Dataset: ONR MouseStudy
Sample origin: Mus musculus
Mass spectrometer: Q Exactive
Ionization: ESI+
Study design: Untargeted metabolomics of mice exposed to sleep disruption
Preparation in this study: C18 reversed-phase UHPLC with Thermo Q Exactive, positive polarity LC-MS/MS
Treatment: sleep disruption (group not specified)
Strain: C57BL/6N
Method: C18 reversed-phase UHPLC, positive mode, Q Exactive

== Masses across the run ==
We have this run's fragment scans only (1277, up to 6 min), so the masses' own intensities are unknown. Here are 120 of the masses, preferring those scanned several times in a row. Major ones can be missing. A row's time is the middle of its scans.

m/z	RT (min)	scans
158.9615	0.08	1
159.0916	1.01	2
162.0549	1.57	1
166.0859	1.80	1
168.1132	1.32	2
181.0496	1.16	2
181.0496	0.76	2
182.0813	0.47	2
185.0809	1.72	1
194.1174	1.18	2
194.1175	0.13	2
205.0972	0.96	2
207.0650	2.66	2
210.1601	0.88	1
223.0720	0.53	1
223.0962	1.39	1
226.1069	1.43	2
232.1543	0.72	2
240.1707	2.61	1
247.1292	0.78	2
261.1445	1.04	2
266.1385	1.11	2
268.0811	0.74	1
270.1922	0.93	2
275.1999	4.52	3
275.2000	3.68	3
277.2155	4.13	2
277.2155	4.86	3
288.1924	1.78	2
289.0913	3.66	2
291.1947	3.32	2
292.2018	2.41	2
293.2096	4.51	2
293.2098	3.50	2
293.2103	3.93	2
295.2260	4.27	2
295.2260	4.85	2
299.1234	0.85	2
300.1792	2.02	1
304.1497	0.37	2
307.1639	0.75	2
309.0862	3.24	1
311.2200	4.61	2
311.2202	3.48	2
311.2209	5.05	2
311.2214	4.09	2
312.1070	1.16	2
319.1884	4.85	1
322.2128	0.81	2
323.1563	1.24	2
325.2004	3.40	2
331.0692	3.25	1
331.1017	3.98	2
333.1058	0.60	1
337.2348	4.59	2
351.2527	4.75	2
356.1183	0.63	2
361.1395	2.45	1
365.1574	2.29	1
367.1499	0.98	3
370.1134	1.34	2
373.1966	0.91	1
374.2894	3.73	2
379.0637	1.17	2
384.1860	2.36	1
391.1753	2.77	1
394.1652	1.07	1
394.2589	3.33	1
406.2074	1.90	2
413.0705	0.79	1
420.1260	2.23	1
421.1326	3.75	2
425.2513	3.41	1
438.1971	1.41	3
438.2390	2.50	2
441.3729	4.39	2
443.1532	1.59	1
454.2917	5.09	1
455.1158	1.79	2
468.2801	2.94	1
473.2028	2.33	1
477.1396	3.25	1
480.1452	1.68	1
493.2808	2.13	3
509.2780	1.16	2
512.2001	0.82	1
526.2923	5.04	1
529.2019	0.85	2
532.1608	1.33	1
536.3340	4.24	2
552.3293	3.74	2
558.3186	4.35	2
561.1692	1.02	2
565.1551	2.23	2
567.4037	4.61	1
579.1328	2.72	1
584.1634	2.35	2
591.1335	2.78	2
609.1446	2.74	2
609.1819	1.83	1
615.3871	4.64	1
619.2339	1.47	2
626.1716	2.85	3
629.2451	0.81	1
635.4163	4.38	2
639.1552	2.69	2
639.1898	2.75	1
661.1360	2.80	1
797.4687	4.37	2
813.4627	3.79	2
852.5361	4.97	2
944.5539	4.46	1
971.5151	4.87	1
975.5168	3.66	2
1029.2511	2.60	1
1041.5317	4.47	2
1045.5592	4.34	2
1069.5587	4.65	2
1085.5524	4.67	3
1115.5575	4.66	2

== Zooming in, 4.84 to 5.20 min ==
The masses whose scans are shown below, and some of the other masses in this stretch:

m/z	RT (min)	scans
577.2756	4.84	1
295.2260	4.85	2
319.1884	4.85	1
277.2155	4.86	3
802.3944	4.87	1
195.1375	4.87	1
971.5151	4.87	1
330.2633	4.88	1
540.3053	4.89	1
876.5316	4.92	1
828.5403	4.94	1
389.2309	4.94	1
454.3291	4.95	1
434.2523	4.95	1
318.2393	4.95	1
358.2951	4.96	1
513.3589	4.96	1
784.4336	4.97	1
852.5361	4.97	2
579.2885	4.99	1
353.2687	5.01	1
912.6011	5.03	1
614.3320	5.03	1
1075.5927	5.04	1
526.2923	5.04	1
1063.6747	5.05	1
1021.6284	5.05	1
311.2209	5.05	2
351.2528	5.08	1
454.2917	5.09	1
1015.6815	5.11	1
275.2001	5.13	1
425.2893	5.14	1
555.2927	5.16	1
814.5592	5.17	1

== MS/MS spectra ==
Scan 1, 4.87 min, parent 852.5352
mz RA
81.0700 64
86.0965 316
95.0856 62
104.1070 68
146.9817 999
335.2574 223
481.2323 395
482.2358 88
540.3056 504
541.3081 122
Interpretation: Fragments with one fitting formula: 104.1070 C5H14NO+, 95.0856 C7H11+, 86.0965 C5H12N+, 81.0700 C6H9+. No formula scored well. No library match.

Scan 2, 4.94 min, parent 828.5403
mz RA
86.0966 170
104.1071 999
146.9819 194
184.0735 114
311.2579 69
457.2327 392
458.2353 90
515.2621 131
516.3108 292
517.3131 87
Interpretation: Fragments with one fitting formula: 104.1071 C5H14NO+, 86.0966 C5H12N+. Commonly read as 104.1071 (choline), though other structures fit. No formula scored well. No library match.

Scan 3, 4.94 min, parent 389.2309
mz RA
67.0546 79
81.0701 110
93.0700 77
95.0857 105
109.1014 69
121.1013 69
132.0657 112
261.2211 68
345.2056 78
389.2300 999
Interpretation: Ion formula probably C23H33O5+. This scan alone may not settle the call. Confidence 0.83.
Peak formulas, by exact mass: 389.2300: C23H33O5+ precursor | 345.2056: C21H29O4+ (C2H4O lost) | 261.2211: C18H29O+ | 121.1013: C9H13+ | 109.1014: C8H13+ | 95.0857: C7H11+ | 93.0700: C7H9+ | 81.0701: C6H9+ | 67.0546: C5H7+

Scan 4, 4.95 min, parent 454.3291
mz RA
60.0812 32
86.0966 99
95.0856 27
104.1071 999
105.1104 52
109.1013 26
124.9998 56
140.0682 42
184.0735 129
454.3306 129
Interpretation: Likely the lipid LPC O-14:0 (C22H48NO6P, [M+H]+). Confidence 0.74.
Peak formulas, by exact mass: 454.3306: C22H49NO6P+ precursor | 184.0735: C5H15NO4P+ | 124.9998: C2H6O4P+ | 104.1071: C5H14NO+ | 86.0966: C5H12N+

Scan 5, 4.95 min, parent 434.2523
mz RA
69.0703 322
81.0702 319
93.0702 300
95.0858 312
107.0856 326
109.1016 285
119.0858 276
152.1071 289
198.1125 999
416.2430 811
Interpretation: Ion C24H36NO6+, likely [M+H]+ of C24H35NO6; structure open. Confidence 0.86.
Peak formulas, by exact mass: 416.2430: C24H34NO5+ (H2O lost) | 198.1125: C10H16NO3+ | 152.1071: C9H14NO+ | 119.0858: C9H11+ | 109.1016: C8H13+ | 107.0856: C8H11+ | 95.0858: C7H11+ | 93.0702: C7H9+ | 81.0702: C6H9+ | 69.0703: C5H9+

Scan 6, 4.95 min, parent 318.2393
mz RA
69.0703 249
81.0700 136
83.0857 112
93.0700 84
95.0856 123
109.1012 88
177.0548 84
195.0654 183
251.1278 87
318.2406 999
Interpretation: Fragments with one fitting formula: 109.1012 C8H13+, 95.0856 C7H11+, 93.0700 C7H9+, 83.0857 C6H11+, 81.0700 C6H9+, 69.0703 C5H9+. No formula scored well. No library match.

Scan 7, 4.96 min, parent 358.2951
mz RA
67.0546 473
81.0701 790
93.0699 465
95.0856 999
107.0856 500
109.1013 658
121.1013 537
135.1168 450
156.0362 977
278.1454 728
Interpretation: Ion formula C20H40NO4+; adduct and structure open. This scan alone may not settle the call. Confidence 0.93.
Peak formulas, by exact mass: 135.1168: C10H15+ | 121.1013: C9H13+ | 109.1013: C8H13+ | 107.0856: C8H11+ | 95.0856: C7H11+ | 93.0699: C7H9+ | 81.0701: C6H9+ | 67.0546: C5H7+

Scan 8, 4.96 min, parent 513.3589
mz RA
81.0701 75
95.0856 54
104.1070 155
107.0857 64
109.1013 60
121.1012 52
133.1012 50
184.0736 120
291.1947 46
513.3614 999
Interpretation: Fragments with one fitting formula: 133.1012 C10H13+, 121.1012 C9H13+, 109.1013 C8H13+, 107.0857 C8H11+, 104.1070 C5H14NO+, 95.0856 C7H11+, 81.0701 C6H9+. Commonly read as 104.1070 (choline), though other structures fit. No formula scored well. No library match.

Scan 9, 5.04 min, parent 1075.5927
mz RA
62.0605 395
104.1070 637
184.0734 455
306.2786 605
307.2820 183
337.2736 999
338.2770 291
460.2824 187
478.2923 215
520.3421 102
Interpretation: Fragments with one fitting formula: 104.1070 C5H14NO+, 62.0605 C2H8NO+. Commonly read as 104.1070 (choline), though other structures fit. No formula scored well. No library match.

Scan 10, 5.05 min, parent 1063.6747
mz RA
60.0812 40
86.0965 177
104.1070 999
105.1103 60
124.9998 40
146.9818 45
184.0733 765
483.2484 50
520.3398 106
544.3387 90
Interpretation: Fragments with one fitting formula: 104.1070 C5H14NO+, 86.0965 C5H12N+. Commonly read as 104.1070 (choline), though other structures fit. No formula scored well. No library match.

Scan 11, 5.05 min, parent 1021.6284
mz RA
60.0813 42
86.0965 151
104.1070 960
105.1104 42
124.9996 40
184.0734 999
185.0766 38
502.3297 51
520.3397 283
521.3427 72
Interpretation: Fragments with one fitting formula: 104.1070 C5H14NO+, 86.0965 C5H12N+. Commonly read as 104.1070 (choline), though other structures fit. No formula scored well. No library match.

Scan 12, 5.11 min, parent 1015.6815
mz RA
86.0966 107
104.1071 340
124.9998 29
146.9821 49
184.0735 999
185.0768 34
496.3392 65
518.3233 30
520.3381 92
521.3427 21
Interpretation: Fragments with one fitting formula: 104.1071 C5H14NO+, 86.0966 C5H12N+. Commonly read as 104.1071 (choline), though other structures fit. No formula scored well. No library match.

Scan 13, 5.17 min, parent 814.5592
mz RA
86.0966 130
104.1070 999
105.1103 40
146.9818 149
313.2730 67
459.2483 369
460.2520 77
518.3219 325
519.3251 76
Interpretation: Fragments with one fitting formula: 104.1070 C5H14NO+, 86.0966 C5H12N+. Commonly read as 104.1070 (choline), though other structures fit. No formula scored well. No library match.

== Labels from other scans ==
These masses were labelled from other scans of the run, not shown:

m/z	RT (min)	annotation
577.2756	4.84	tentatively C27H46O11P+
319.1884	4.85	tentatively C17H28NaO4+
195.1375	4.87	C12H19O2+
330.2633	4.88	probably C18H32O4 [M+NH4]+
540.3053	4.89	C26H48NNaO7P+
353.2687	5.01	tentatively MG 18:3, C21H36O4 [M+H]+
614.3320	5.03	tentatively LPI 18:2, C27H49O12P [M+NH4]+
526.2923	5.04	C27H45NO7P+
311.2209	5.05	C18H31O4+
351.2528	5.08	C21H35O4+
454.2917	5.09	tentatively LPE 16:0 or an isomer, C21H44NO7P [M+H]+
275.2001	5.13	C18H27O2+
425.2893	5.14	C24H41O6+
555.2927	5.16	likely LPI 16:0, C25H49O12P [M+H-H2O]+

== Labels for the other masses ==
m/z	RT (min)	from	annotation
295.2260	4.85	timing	probably [M+H-H2O]+ of the molecule that gives 330.2633 (C18H32O4)
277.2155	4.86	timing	probably [M+H-2H2O]+ of the molecule that gives 330.2633 (C18H32O4)
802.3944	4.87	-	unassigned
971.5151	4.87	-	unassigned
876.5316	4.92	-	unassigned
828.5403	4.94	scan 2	unassigned
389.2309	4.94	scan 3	tentatively C23H33O5+
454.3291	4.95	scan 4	likely LPC O-14:0, C22H48NO6P [M+H]+
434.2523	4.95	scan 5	probably C24H35NO6 [M+H]+
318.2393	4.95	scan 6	unassigned
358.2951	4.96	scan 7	probably C20H40NO4+
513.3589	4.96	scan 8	unassigned
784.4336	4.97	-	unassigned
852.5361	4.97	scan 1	unassigned
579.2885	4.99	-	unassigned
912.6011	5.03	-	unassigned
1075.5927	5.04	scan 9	unassigned
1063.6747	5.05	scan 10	unassigned
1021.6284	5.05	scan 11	unassigned
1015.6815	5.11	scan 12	unassigned
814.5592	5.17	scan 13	unassigned

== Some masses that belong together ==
- At 4.88 min, 3 masses probably come from one molecule, C18H32O4: 330.2633 [M+NH4]+, 295.2260 [M+H-H2O]+ and 277.2155 [M+H-2H2O]+.